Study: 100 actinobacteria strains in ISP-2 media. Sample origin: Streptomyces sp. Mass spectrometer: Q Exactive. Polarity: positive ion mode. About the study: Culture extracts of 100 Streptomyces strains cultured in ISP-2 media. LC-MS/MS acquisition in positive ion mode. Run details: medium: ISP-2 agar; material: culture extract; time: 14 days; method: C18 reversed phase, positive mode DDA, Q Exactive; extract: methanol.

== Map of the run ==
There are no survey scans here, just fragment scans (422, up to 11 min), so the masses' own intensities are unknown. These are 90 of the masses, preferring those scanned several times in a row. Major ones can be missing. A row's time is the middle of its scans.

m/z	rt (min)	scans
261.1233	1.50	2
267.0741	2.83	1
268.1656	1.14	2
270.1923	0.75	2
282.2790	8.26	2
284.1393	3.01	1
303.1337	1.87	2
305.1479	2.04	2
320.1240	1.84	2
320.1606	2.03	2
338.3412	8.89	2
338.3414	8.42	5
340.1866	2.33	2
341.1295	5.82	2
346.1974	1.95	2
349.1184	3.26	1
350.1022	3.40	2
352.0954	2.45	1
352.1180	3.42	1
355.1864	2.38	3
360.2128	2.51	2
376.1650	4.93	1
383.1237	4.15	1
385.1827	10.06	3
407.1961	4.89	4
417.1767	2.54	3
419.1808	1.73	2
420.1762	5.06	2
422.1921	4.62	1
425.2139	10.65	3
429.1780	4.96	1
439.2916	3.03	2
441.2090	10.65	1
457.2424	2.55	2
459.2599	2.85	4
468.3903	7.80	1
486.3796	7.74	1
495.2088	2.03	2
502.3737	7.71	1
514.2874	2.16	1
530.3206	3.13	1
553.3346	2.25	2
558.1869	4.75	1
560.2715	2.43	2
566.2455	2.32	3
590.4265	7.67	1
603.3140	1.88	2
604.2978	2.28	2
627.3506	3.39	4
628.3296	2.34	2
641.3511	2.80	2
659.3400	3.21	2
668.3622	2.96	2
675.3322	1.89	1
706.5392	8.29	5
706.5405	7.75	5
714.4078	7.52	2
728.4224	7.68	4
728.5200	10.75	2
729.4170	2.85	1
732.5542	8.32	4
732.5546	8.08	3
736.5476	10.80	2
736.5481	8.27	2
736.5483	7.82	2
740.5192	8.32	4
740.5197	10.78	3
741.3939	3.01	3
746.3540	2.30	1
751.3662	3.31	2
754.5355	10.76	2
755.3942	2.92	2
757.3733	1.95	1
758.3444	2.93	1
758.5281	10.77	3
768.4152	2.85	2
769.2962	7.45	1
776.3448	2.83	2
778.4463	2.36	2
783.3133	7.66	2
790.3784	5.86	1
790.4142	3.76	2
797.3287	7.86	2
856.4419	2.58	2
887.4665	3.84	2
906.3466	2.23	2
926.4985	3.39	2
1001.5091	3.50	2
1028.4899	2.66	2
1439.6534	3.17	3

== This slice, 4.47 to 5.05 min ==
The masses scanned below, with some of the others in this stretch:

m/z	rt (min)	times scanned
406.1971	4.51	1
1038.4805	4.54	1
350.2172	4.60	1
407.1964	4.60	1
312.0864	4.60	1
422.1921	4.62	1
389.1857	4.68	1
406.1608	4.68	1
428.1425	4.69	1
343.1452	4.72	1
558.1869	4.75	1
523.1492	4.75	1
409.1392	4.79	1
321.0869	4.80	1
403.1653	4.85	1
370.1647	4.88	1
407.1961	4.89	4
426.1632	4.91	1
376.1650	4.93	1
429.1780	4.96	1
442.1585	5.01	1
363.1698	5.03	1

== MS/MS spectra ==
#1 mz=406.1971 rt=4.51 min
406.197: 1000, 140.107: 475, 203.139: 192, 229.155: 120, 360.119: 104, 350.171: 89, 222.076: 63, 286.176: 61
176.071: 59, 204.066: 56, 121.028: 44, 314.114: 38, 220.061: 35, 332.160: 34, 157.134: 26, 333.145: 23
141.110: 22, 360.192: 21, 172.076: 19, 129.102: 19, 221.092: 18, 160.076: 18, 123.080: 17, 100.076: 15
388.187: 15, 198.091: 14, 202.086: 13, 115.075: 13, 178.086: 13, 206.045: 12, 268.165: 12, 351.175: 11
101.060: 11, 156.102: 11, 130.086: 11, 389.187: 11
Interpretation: Likely formula C20H27N3O6 ([M+H]+, ion C20H28N3O6+).
Fragment ions:
- 406.197: C20H28N3O6+ precursor
- 360.192: C19H26N3O4+ (CH2O2 lost)
- 350.171: C17H24N3O5+ (C3H4O lost)
- 333.145: C17H21N2O5+ (C3H7NO lost)
- 332.160: C17H22N3O4+ (C3H6O2 lost)
- 286.176: C13H24N3O4+
- 229.155: C11H21N2O3+
- 222.076: C11H12NO4+
- 220.061: C11H10NO4+
- 204.066: C11H10NO3+
- 203.139: C9H19N2O3+
- 176.071: C10H10NO2+
- 172.076: C11H10NO+
- 157.134: C8H17N2O+
- 140.107: C8H14NO+
- 129.102: C6H13N2O+
- 121.028: C7H5O2+
Chance of each structure for C20H27N3O6 [M+H]+:
- 7% imidapril, CCOC(=O)C(CCc1ccccc1)NC(C)C(=O)N1C(=O)N(C)CC1C(=O)O
- 5% O=C(Nc1ccc2c(c1)OCO2)NC1CCC(CCNC(=O)C2CC2)OC1CO
- 88% none of these

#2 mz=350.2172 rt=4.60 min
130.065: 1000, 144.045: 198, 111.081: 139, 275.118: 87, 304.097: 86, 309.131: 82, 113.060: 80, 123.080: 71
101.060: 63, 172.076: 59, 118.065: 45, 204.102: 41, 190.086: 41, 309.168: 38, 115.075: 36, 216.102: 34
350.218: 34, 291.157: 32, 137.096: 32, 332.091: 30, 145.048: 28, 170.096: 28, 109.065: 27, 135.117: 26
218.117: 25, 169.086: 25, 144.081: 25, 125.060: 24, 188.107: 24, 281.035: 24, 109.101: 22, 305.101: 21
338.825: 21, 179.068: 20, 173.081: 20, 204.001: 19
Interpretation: The ion is C16H32NO7+. This scan alone may not settle the call.
Fragment ions:
- 350.218: C16H32NO7+ precursor
- 190.086: C11H12NO2+
- 172.076: C11H10NO+
- 123.080: C8H11O+
- 113.060: C6H9O2+
- 111.081: C7H11O+
- 101.060: C5H9O2+

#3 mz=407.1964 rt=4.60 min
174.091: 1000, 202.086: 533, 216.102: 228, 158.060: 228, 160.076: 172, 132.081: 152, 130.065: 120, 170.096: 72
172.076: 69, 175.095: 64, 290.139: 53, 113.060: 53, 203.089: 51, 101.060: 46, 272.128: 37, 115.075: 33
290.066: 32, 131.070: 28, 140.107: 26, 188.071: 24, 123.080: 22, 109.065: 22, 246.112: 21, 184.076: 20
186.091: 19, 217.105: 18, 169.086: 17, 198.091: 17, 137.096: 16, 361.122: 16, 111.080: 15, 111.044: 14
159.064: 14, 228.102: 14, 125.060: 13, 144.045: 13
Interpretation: Tentative composition C24H27N2O4+.
Fragment ions:
- 290.139: C16H20NO4+
- 216.102: C13H14NO2+
- 202.086: C12H12NO2+
- 174.091: C11H12NO+
- 172.076: C11H10NO+
- 170.096: C12H12N+
- 160.076: C10H10NO+
- 158.060: C10H8NO+
- 132.081: C9H10N+
- 130.065: C9H8N+
- 113.060: C6H9O2+
- 101.060: C5H9O2+

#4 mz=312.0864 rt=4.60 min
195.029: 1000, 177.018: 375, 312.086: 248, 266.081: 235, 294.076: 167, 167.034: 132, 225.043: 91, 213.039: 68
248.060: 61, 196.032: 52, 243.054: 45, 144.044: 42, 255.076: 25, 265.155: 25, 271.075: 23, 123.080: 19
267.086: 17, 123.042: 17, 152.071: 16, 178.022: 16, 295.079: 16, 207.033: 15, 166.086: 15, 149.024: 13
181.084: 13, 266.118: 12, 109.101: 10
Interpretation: Likely formula C17H13NO5 ([M+H]+, ion C17H14NO5+).
Fragment ions:
- 312.086: C17H14NO5+ precursor
- 294.076: C17H12NO4+ (H2O lost)
- 266.081: C16H12NO3+ (CH2O2 lost)
- 195.029: C9H7O5+
- 177.018: C9H5O4+
- 167.034: C8H7O4+
- 144.044: C9H6NO+

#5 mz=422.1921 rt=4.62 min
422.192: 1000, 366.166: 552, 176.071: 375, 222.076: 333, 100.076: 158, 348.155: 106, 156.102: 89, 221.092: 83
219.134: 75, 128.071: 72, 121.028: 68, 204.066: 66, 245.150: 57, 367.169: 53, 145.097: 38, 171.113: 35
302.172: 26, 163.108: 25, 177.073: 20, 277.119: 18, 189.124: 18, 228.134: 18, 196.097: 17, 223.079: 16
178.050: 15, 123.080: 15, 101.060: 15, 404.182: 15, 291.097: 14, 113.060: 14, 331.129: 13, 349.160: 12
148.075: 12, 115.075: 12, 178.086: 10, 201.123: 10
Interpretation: Likely formula C20H27N3O7 ([M+H]+, ion C20H28N3O7+).
Fragment ions:
- 422.192: C20H28N3O7+ precursor
- 366.166: C17H24N3O6+ (C3H4O lost)
- 348.155: C17H22N3O5+ (C3H6O2 lost)
- 302.172: C13H24N3O5+
- 245.150: C11H21N2O4+
- 222.076: C11H12NO4+
- 221.092: C11H13N2O3+
- 219.134: C9H19N2O4+
- 204.066: C11H10NO3+
- 176.071: C10H10NO2+
- 171.113: C8H15N2O2+
- 163.108: C6H15N2O3+
- 156.102: C8H14NO2+
- 145.097: C6H13N2O2+
- 128.071: C6H10NO2+
- 121.028: C7H5O2+
- 100.076: C5H10NO+
Chance of each structure for C20H27N3O7 [M+H]+:
- 13% CCC(=O)N(O)CCCCC(NC(=O)C1N=C(c2ccccc2O)OC1C)C(=O)O (in silico)
- 87% none of these

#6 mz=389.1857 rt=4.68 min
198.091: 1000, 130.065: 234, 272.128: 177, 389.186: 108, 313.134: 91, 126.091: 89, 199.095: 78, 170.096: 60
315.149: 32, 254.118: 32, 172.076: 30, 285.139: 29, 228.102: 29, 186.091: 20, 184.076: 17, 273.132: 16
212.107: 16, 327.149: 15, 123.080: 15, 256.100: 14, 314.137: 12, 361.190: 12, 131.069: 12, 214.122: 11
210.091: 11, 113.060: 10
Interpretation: Tentative composition C24H25N2O3+.
Fragment ions:
- 389.186: C24H25N2O3+ precursor
- 313.134: C21H17N2O+ (C3H8O2 lost)
- 272.128: C16H18NO3+
- 198.091: C13H12NO+
- 170.096: C12H12N+
- 130.065: C9H8N+
- 126.091: C7H12NO+

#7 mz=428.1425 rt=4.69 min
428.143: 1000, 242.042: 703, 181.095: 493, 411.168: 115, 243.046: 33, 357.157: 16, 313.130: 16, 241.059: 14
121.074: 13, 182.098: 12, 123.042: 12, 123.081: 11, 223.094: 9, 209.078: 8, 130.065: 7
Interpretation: Tentative formulas, best first: C19H23N3NaO7+ 0.13.

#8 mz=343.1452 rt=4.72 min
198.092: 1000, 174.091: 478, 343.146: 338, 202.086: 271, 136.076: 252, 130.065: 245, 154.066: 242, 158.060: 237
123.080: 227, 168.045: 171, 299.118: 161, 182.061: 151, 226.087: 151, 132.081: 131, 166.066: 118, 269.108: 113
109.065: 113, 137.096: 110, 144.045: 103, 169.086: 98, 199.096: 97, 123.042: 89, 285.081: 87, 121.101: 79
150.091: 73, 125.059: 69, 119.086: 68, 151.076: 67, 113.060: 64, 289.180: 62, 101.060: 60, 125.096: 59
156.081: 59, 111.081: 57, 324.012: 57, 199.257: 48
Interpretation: Small ions: 156.081 C11H10N+, 150.091 C9H12NO+, 132.081 C9H10N+, 130.065 C9H8N+, 121.101 C9H13+, 119.086 C9H11+, 113.060 C6H9O2+, 111.081 C7H11O+, 109.065 C7H9O+. Tentative formulas, best first: C19H20FN2O3+ 0.17.

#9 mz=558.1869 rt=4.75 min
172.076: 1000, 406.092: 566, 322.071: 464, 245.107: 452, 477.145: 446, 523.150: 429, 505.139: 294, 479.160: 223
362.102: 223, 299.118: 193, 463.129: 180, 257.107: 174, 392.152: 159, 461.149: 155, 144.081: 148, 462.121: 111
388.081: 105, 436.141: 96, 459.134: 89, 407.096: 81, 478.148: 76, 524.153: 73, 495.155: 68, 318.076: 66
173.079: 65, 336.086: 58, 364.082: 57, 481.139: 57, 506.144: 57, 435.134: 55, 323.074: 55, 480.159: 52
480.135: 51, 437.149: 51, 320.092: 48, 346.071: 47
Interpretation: Tentative composition C30H28N3O8+.
Fragment ions:
- 523.150: C30H23N2O7+ (H2O + NH3 lost)
- 505.139: C30H21N2O6+ (2 H2O + NH3 lost)
- 495.155: C29H23N2O6+ (CH5NO2 lost)
- 481.139: C28H21N2O6+ (C2H7NO2 lost)
- 479.160: C29H23N2O5+ (CH5NO3 lost)
- 477.145: C29H21N2O5+
- 463.129: C28H19N2O5+
- 461.149: C29H21N2O4+
- 459.134: C29H19N2O4+
- 437.149: C27H21N2O4+
- 435.134: C27H19N2O4+
- 406.092: C22H16NO7+
- 392.152: C26H20N2O2+•
- 388.081: C22H14NO6+
- 364.082: C20H14NO6+
- 362.102: C21H16NO5+
- 346.071: C20H12NO5+
- 336.086: C19H14NO5+
- 322.071: C18H12NO5+
- 320.092: C19H14NO4+
- 318.076: C19H12NO4+
- 299.118: C20H15N2O+
- 257.107: C18H13N2+
- 245.107: C17H13N2+
- 172.076: C11H10NO+
- 144.081: C10H10N+

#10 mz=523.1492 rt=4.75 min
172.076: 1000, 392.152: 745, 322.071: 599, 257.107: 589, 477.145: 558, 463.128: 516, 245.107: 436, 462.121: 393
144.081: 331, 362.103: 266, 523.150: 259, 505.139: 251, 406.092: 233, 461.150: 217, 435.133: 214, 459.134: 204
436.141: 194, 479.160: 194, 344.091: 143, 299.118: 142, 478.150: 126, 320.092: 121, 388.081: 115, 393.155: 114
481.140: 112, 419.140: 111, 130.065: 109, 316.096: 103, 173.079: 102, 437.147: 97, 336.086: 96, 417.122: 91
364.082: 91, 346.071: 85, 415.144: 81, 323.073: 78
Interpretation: Likely formula C30H22N2O7 ([M+H]+, ion C30H23N2O7+).
Fragment ions:
- 523.150: C30H23N2O7+ precursor
- 505.139: C30H21N2O6+ (H2O lost)
- 481.140: C28H21N2O6+ (C2H2O lost)
- 479.160: C29H23N2O5+ (CO2 lost)
- 477.145: C29H21N2O5+ (CH2O2 lost)
- 463.128: C28H19N2O5+ (C2H4O2 lost)
- 462.121: C28H18N2O5+•
- 461.150: C29H21N2O4+ (CH2O3 lost)
- 459.134: C29H19N2O4+ (CH2O2 + H2O lost)
- 435.133: C27H19N2O4+ (C3H4O3 lost)
- 419.140: C27H19N2O3+
- 417.122: C27H17N2O3+
- 415.144: C28H19N2O2+
- 406.092: C22H16NO7+
- 392.152: C26H20N2O2+•
- 388.081: C22H14NO6+
- 364.082: C20H14NO6+
- 362.103: C21H16NO5+
- 346.071: C20H12NO5+
- 344.091: C21H14NO4+
- 336.086: C19H14NO5+
- 322.071: C18H12NO5+
- 320.092: C19H14NO4+
- 316.096: C20H14NO3+
- 299.118: C20H15N2O+
- 257.107: C18H13N2+
- 245.107: C17H13N2+
- 172.076: C11H10NO+
- 144.081: C10H10N+
- 130.065: C9H8N+

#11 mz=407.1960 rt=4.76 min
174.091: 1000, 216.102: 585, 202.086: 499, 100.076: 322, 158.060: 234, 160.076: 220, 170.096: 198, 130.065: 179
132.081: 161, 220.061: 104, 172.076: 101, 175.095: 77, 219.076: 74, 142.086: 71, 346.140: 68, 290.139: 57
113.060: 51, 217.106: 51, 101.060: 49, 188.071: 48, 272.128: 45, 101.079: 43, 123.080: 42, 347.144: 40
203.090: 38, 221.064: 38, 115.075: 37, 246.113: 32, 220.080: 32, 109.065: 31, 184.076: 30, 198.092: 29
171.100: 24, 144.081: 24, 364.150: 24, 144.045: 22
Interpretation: Tentative composition C24H27N2O4+.
Fragment ions:
- 290.139: C16H20NO4+
- 272.128: C16H18NO3+
- 220.061: C11H10NO4+
- 219.076: C11H11N2O3+
- 216.102: C13H14NO2+
- 202.086: C12H12NO2+
- 188.071: C11H10NO2+
- 174.091: C11H12NO+
- 172.076: C11H10NO+
- 170.096: C12H12N+
- 160.076: C10H10NO+
- 158.060: C10H8NO+
- 142.086: C7H12NO2+
- 132.081: C9H10N+
- 130.065: C9H8N+
- 123.080: C8H11O+
- 113.060: C6H9O2+
- 101.060: C5H9O2+
- 100.076: C5H10NO+

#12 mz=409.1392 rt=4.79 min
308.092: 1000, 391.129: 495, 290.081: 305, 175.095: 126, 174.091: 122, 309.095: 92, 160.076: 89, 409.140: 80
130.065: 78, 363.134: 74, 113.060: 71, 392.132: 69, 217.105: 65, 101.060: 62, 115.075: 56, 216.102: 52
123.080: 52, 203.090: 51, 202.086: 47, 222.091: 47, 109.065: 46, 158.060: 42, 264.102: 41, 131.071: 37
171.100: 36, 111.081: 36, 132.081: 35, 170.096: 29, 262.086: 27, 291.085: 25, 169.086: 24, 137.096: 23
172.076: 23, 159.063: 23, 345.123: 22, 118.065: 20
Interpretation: The ion is C22H21N2O6+.
Fragment ions:
- 409.140: C22H21N2O6+ precursor
- 391.129: C22H19N2O5+ (H2O lost)
- 363.134: C21H19N2O4+ (CH2O2 lost)
- 308.092: C18H14NO4+
- 290.081: C18H12NO3+
- 264.102: C17H14NO2+
- 222.091: C15H12NO+
- 216.102: C13H14NO2+
- 202.086: C12H12NO2+
- 174.091: C11H12NO+
- 160.076: C10H10NO+
- 158.060: C10H8NO+
- 130.065: C9H8N+
- 123.080: C8H11O+
- 115.075: C6H11O2+
- 113.060: C6H9O2+
- 109.065: C7H9O+
- 101.060: C5H9O2+

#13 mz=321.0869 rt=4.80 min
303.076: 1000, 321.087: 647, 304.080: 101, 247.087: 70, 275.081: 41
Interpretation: Likely formula C18H12N2O4 ([M+H]+, ion C18H13N2O4+).
Fragment ions:
- 321.087: C18H13N2O4+ precursor
- 303.076: C18H11N2O3+ (H2O lost)
- 275.081: C17H11N2O2+ (CH2O2 lost)
- 247.087: C16H11N2O+ (C2H2O3 lost)

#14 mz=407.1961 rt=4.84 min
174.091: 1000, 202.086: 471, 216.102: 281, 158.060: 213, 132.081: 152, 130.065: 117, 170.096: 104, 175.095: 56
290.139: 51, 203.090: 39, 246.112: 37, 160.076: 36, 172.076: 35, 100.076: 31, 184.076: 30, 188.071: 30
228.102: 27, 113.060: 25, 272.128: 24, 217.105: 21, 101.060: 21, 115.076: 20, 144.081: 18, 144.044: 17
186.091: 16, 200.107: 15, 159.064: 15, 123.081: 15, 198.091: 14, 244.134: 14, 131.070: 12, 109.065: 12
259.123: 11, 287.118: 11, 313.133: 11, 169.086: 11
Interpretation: Tentative composition C24H27N2O4+.
Fragment ions:
- 290.139: C16H20NO4+
- 216.102: C13H14NO2+
- 202.086: C12H12NO2+
- 174.091: C11H12NO+
- 170.096: C12H12N+
- 158.060: C10H8NO+
- 132.081: C9H10N+
- 130.065: C9H8N+

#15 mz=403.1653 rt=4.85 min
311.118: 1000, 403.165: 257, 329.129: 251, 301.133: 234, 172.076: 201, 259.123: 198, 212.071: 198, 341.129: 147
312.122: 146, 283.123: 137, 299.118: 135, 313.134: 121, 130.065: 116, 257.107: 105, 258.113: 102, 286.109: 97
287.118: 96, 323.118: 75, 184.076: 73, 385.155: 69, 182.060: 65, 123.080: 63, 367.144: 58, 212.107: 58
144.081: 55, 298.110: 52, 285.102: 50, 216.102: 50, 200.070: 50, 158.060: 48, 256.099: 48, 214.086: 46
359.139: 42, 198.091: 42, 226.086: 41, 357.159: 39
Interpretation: Likely formula C24H22N2O4 ([M+H]+, ion C24H23N2O4+).
Fragment ions:
- 403.165: C24H23N2O4+ precursor
- 385.155: C24H21N2O3+ (H2O lost)
- 367.144: C24H19N2O2+ (2 H2O lost)
- 359.139: C22H19N2O3+ (C2H4O lost)
- 341.129: C22H17N2O2+ (C2H6O2 lost)
- 329.129: C21H17N2O2+ (C3H6O2 lost)
- 323.118: C22H15N2O+
- 313.134: C21H17N2O+ (C3H6O3 lost)
- 311.118: C21H15N2O+ (C3H8O3 lost)
- 301.133: C20H17N2O+
- 299.118: C20H15N2O+
- 287.118: C19H15N2O+
- 285.102: C19H13N2O+
- 283.123: C20H15N2+
- 259.123: C18H15N2+
- 258.113: C15H16NO3+
- 257.107: C18H13N2+
- 226.086: C14H12NO2+
- 216.102: C13H14NO2+
- 214.086: C13H12NO2+
- 212.107: C14H14NO+
- 212.071: C13H10NO2+
- 200.070: C12H10NO2+
- 198.091: C13H12NO+
- 184.076: C12H10NO+
- 182.060: C12H8NO+
- 172.076: C11H10NO+
- 158.060: C10H8NO+
- 144.081: C10H10N+
- 130.065: C9H8N+
- 123.080: C8H11O+

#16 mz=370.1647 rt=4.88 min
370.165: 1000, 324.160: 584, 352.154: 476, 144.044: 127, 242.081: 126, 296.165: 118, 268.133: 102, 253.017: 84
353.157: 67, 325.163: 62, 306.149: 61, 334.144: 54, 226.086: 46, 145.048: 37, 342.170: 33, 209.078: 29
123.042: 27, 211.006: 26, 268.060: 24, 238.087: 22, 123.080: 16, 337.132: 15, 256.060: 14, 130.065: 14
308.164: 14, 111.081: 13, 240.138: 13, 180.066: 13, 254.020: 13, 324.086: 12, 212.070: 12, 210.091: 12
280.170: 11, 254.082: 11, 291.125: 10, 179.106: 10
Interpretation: Likely formula C21H23NO5 ([M+H]+, ion C21H24NO5+).
Fragment ions:
- 370.165: C21H24NO5+ precursor
- 352.154: C21H22NO4+ (H2O lost)
- 342.170: C20H24NO4+ (CO lost)
- 334.144: C21H20NO3+ (2 H2O lost)
- 324.160: C20H22NO3+ (CH2O2 lost)
- 306.149: C20H20NO2+ (CH2O2 + H2O lost)
- 296.165: C19H22NO2+ (C2H2O3 lost)
- 268.133: C17H18NO2+
- 268.060: C15H10NO4+
- 242.081: C14H12NO3+
- 226.086: C14H12NO2+
- 144.044: C9H6NO+

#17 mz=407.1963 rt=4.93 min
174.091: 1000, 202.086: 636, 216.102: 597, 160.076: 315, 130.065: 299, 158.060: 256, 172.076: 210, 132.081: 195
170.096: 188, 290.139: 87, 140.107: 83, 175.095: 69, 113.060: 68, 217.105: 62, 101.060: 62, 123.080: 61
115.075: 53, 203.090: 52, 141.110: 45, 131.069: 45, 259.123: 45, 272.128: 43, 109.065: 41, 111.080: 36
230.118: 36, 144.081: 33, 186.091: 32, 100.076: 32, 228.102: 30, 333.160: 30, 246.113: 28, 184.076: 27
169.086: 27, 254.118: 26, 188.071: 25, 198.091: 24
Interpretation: Tentative composition C24H27N2O4+.
Fragment ions:
- 290.139: C16H20NO4+
- 272.128: C16H18NO3+
- 259.123: C18H15N2+
- 216.102: C13H14NO2+
- 202.086: C12H12NO2+
- 174.091: C11H12NO+
- 172.076: C11H10NO+
- 170.096: C12H12N+
- 160.076: C10H10NO+
- 158.060: C10H8NO+
- 140.107: C8H14NO+
- 132.081: C9H10N+
- 130.065: C9H8N+
- 123.080: C8H11O+
- 115.075: C6H11O2+
- 113.060: C6H9O2+
- 109.065: C7H9O+
- 101.060: C5H9O2+

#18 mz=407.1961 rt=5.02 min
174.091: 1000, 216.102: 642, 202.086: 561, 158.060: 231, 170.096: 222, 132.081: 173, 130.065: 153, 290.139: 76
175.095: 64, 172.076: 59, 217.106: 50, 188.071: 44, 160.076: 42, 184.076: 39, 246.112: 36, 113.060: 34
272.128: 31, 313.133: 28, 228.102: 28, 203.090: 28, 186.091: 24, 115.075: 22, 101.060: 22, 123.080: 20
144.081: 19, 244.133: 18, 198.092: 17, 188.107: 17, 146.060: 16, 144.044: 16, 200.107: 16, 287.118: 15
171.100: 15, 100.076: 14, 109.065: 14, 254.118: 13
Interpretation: Tentative composition C24H27N2O4+.
Fragment ions:
- 290.139: C16H20NO4+
- 216.102: C13H14NO2+
- 202.086: C12H12NO2+
- 188.071: C11H10NO2+
- 174.091: C11H12NO+
- 172.076: C11H10NO+
- 170.096: C12H12N+
- 160.076: C10H10NO+
- 158.060: C10H8NO+
- 132.081: C9H10N+
- 130.065: C9H8N+

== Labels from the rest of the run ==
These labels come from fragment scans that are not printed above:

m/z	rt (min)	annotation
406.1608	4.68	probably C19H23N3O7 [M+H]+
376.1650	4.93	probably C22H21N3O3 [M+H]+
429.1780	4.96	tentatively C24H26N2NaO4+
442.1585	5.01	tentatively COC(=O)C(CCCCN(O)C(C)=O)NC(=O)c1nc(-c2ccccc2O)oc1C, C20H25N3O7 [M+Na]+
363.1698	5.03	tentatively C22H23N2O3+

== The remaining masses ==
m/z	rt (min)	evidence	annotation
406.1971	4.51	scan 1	probably C20H27N3O6 [M+H]+
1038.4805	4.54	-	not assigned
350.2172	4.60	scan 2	probably C16H32NO7+
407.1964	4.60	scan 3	tentatively C24H27N2O4+
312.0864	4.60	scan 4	probably C17H13NO5 [M+H]+
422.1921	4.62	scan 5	probably C20H27N3O7 [M+H]+
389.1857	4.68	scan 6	tentatively C24H25N2O3+
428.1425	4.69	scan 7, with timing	probably [M+Na]+ of the molecule that gives 406.1608 (C19H23N3O7)
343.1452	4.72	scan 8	not assigned
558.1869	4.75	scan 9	tentatively C30H28N3O8+
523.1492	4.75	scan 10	probably C30H22N2O7 [M+H]+
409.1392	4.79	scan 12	C22H21N2O6+
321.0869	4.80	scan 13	probably C18H12N2O4 [M+H]+
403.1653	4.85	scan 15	probably C24H22N2O4 [M+H]+
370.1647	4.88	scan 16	probably C21H23NO5 [M+H]+
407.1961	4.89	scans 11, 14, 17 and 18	tentatively C24H27N2O4+
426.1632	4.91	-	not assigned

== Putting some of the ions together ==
- At 4.68 min, 2 masses probably come from one molecule, C19H23N3O7: 406.1608 [M+H]+ and 428.1425 [M+Na]+.